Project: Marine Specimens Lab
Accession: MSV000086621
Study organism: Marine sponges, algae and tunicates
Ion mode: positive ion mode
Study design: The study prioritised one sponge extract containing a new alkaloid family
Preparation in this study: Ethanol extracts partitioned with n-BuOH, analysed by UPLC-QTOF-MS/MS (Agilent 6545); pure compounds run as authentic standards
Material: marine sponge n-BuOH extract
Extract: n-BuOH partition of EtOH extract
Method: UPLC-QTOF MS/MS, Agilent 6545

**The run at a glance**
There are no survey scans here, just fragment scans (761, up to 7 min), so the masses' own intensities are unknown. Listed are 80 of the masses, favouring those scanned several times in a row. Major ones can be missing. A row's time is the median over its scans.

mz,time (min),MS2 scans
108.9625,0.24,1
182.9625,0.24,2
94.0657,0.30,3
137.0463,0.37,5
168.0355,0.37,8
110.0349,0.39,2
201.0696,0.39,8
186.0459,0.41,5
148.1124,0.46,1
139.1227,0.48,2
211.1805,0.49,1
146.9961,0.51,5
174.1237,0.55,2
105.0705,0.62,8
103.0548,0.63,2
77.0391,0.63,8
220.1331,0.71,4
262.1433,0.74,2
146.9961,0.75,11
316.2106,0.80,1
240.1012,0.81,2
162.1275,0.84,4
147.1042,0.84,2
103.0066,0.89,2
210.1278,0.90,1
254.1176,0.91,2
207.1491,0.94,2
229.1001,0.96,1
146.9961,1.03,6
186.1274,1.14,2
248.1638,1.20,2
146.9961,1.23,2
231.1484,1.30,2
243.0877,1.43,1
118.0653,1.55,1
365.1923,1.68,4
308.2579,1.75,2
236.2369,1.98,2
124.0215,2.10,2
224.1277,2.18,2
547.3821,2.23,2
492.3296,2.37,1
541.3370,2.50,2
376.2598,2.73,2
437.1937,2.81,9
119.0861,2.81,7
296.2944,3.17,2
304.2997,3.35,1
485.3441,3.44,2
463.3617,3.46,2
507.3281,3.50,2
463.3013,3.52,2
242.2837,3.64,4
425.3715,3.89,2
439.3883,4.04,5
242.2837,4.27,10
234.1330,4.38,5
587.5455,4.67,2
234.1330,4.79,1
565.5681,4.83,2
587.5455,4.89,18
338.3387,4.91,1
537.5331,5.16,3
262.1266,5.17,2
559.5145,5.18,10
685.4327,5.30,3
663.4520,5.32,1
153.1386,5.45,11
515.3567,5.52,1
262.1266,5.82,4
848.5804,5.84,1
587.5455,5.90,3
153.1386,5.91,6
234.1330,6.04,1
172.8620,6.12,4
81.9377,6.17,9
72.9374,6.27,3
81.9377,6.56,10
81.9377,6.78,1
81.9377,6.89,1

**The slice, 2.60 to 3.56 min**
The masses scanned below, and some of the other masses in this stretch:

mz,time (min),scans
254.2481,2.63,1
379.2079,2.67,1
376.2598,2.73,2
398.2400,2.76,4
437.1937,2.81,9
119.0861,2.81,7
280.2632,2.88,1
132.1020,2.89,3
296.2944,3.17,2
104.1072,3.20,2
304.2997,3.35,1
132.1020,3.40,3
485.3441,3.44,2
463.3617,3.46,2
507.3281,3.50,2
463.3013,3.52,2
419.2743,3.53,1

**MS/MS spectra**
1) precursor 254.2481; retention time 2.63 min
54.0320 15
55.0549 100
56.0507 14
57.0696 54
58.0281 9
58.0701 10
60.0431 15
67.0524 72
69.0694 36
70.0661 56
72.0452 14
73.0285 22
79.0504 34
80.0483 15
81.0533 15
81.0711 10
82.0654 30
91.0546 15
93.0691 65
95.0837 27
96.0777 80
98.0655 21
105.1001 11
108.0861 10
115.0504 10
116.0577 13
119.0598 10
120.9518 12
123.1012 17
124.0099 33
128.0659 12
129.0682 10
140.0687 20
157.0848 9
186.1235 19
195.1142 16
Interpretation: Ion formula probably C16H32NO+. Much of the strong signal is not assigned to this ion.

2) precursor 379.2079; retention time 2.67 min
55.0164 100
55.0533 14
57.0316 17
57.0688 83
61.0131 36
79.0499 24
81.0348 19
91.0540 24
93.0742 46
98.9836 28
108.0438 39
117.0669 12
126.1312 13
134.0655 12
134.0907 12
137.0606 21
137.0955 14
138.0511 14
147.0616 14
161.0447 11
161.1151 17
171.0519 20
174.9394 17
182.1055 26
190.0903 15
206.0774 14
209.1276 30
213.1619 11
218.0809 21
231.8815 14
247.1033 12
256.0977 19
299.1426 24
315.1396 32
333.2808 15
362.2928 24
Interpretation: Low-mass fragments fit 81.0348 C5H5O+, 57.0688 C4H9+, 55.0533 C4H7+, 55.0164 C3H3O+.

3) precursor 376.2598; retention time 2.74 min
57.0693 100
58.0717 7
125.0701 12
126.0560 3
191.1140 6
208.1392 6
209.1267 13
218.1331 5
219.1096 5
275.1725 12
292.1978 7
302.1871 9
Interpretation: Likely CC(C)(C)C(=O)Nc1cc(NC(=O)C(C)(C)C)cc(NC(=O)C(C)(C)C)c1 (C21H33N3O3, [M+H]+).
Possible structures for C21H33N3O3 [M+H]+ (probability):
  CC(C)(C)C(=O)Nc1cc(NC(=O)C(C)(C)C)cc(NC(=O)C(C)(C)C)c1: 0.73
  not listed: 0.27
Peaks:
  57.0693: C4H9+ (*C(C)(C)C)
  125.0701: C6H9N2O+
  209.1267: C11H17N2O2+
  275.1725: C16H23N2O2+ (*c1cc(NC(=O)C(C)(C)C)cc(NC(=O)C(C)(C)C)c1)
  302.1871: C17H24N3O2+

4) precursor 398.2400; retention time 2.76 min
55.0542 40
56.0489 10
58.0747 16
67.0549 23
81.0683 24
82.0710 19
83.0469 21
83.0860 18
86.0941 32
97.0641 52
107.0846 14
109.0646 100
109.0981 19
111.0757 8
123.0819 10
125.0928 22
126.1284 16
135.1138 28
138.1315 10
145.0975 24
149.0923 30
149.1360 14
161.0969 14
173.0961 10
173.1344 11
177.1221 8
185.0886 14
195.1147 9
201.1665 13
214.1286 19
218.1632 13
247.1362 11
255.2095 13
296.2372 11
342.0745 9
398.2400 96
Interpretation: Ion formula probably C21H33N3NaO3+. This ion alone may not settle the call.
Peaks:
  55.0542: C4H7+
  56.0489: C3H6N+
  67.0549: C5H7+
  83.0469: C3H8NaO+
  83.0860: C6H11+
  97.0641: C6H9O+
  107.0846: C8H11+
  109.0646: C7H9O+
  125.0928: C6H14NaO+
  126.1284: C8H16N+
  161.0969: C11H13O+
  173.0961: C12H13O+
  177.1221: C7H17N2O3+
  185.0886: C6H14N2NaO3+
  296.2372: C19H31NNa+
  398.2400: C21H33N3NaO3+ precursor

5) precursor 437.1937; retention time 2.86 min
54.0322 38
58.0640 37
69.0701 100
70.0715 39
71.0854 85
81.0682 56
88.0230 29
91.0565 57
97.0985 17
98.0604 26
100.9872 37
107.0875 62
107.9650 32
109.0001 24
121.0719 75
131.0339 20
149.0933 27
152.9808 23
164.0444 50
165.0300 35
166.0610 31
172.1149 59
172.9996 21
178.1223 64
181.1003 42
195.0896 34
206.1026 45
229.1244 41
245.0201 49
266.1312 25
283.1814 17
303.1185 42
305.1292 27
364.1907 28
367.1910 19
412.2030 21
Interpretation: Low-mass fragments fit 71.0854 C5H11+, 69.0701 C5H9+, 58.0640 C3H8N+.

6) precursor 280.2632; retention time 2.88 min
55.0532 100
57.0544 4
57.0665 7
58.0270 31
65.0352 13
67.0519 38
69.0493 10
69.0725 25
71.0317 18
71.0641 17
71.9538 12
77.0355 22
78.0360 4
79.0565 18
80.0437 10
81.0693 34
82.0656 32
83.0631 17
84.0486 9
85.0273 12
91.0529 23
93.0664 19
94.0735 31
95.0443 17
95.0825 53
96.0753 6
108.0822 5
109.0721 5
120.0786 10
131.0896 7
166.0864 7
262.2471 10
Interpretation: Ion formula probably C18H34NO+. Much of the strong signal is not assigned to this ion.

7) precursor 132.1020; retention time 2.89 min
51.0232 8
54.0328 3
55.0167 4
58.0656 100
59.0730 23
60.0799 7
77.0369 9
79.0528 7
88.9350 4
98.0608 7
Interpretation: [M+H]+ of C6H13NO2; probably Beta-alanine betaine, C[N+](C)(C)CCC(=O)[O-] or a near isomer.
Peaks:
  51.0232: C4H3+
  58.0656: C3H8N+ dimethyliminium
  60.0799: C3H10N+ protonated trimethylamine
  79.0528: C6H7+
  98.0608: C5H8NO+

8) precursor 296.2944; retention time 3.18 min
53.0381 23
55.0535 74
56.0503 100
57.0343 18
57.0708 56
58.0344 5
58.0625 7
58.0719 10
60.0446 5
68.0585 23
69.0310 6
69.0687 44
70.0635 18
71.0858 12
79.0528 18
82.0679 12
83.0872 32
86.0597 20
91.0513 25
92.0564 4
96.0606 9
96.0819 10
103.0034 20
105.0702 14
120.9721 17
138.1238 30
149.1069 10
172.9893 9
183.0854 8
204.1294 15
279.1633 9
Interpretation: Ion formula probably C19H38NO+.
Peaks:
  53.0381: C4H5+
  55.0535: C4H7+
  56.0503: C3H6N+
  57.0343: C3H5O+
  57.0708: C4H9+
  60.0446: C2H6NO+
  69.0687: C5H9+
  71.0858: C5H11+
  79.0528: C6H7+
  86.0597: C4H8NO+
  96.0819: C6H10N+
  105.0702: C8H9+

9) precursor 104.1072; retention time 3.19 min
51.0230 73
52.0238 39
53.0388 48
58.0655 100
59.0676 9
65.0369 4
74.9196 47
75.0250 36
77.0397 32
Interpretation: Composition C5H14NO+; not identified further. This scan alone may not settle the call.

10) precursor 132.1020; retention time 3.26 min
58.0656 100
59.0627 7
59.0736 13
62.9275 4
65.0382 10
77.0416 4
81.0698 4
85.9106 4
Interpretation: Composition C6H14NO2+; not identified further. This scan alone may not settle the call.
Possible structures (probability):
  Alanine betaine, CC(C(=O)[O-])[N+](C)(C)C as [M+H]+: 0.30
  (2-methoxy-2-oxoethyl)-trimethylazanium, COC(=O)C[N+](C)(C)C as [M]+: 0.06
  Beta-alanine betaine, C[N+](C)(C)CCC(=O)[O-] as [M+H]+: 0.04
  (3-hydroxy-2-oxopropyl)-trimethylazanium, C[N+](C)(C)CC(=O)CO as [M]+: 0.03
  not listed: 0.57
Peaks:
  58.0656: C3H8N+
  65.0382: C5H5+

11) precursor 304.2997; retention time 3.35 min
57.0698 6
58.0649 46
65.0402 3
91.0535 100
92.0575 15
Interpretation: [M]+ of C21H38N; probably Benzododecinium, CCCCCCCCCCCC[N+](C)(C)Cc1ccccc1 or a near isomer.
Peaks:
  57.0698: C4H9+
  58.0649: C3H8N+
  91.0535: C7H7+

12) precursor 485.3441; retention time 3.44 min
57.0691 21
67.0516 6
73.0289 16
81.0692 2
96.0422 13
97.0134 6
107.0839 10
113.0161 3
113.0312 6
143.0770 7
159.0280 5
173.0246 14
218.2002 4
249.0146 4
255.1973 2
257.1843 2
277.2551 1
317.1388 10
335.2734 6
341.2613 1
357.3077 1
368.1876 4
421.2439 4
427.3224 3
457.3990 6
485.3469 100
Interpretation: Ion formula probably C27H49O7+. This ion alone may not settle the call.

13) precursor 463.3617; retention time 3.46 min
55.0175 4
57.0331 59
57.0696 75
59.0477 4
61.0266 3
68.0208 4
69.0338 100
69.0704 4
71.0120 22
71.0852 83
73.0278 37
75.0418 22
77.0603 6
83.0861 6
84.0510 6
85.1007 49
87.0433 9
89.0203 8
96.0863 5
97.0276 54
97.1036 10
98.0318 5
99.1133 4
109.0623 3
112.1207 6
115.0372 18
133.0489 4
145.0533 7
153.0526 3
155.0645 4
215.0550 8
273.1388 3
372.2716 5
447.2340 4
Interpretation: Likely formula C25H50O7 ([M+H]+, ion C25H51O7+).
Possible structures for C25H50O7 [M+H]+ (probability):
  sacrotride A, CCCCCCC(C)CCCCCCCCCOCC(O)COC1C(O)C(O)C(O)C1O: 0.20
  CC(C)CCCCCCCCCCCCCCOCC(O)COC1C(O)C(O)C(O)C1O: 0.09
  CCCCCCCCCCCCCCCCCOCC(O)COC1C(O)C(O)C(O)C1O (in silico): 0.03
  not listed: 0.68
Peaks:
  57.0331: C3H5O+
  57.0696: C4H9+
  59.0477: C3H7O+
  69.0338: C4H5O+
  69.0704: C5H9+
  71.0120: C3H3O2+
  71.0852: C5H11+
  73.0278: C3H5O2+
  77.0603: C3H9O2+
  83.0861: C6H11+
  85.1007: C6H13+
  87.0433: C4H7O2+
  97.0276: C5H5O2+
  133.0489: C5H9O4+

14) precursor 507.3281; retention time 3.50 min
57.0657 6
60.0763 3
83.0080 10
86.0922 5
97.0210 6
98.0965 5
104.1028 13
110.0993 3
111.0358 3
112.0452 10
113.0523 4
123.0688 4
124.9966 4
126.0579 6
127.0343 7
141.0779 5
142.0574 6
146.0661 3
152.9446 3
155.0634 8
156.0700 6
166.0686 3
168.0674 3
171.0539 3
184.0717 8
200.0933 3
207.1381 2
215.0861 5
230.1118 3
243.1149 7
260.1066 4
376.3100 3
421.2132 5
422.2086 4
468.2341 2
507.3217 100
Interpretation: Comes out with scan 13, and the two masses fit one molecule, C25H50O7, as [M+H]+ there and [M+2Na-H]+ here. Going by this scan only: Low-mass fragments fit 98.0965 C6H12N+.

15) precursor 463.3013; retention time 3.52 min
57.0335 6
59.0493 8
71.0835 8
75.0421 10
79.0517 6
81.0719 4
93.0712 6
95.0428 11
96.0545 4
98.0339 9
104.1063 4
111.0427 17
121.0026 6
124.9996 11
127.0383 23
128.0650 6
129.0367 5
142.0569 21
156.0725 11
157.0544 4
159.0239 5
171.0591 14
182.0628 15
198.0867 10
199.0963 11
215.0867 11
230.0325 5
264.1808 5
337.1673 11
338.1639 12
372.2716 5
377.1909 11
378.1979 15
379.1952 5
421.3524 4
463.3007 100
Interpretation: Ion formula probably C27H43O6+. This scan alone may not settle the call.

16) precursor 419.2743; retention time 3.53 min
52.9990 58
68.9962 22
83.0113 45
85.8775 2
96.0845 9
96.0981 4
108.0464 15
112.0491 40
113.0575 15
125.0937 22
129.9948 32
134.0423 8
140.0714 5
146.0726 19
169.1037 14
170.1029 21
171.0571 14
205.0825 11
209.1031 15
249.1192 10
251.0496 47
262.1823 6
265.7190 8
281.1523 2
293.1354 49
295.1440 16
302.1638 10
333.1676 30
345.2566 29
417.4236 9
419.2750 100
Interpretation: Ion formula probably C23H40NaO5+. This ion alone may not settle the call.
Peaks:
  52.9990: CH2NaO+
  68.9962: C3HO2+
  113.0575: C4H10NaO2+
  125.0937: C6H14NaO+
  205.0825: C10H14NaO3+
  293.1354: C14H22NaO5+
  333.1676: C17H26NaO5+
  419.2750: C23H40NaO5+ precursor

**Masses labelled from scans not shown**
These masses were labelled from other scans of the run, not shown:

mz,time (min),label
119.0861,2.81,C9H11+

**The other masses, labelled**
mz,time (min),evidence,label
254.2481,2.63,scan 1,tentatively C16H32NO+ (the spectrum may be mixed)
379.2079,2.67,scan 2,unlabelled
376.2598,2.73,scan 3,"likely CC(C)(C)C(=O)Nc1cc(NC(=O)C(C)(C)C)cc(NC(=O)C(C)(C)C)c1, C21H33N3O3 [M+H]+, usually a lab contaminant"
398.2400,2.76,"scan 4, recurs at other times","tentatively C21H33N3NaO3+ (perhaps background, or a peak's tail)"
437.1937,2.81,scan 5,unlabelled
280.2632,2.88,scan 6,tentatively C18H34NO+ (the spectrum may be mixed)
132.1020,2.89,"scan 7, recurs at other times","likely Beta-alanine betaine or an isomer, C6H13NO2 [M+H]+ (perhaps background, or a peak's tail)"
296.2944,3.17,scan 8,tentatively C19H38NO+
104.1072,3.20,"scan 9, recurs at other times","probably C5H14NO+ (perhaps background, or a peak's tail)"
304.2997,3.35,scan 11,"likely Benzododecinium or an isomer, C21H38N [M]+, usually a lab contaminant"
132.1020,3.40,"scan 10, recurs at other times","probably C6H14NO2+ (perhaps background, or a peak's tail)"
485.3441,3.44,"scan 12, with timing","tentatively C27H49O7+, though it may just be [M+Na]+ of the molecule that gives 463.3617 (C25H50O7)"
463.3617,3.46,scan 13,probably C25H50O7 [M+H]+
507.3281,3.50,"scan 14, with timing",probably [M+2Na-H]+ of the molecule that gives 463.3617 (C25H50O7)
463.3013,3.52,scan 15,tentatively C27H43O6+
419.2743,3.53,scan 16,tentatively C23H40NaO5+

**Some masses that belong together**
- At 3.46 min, 2 masses probably come from one molecule, C25H50O7: 463.3617 [M+H]+ and 507.3281 [M+2Na-H]+.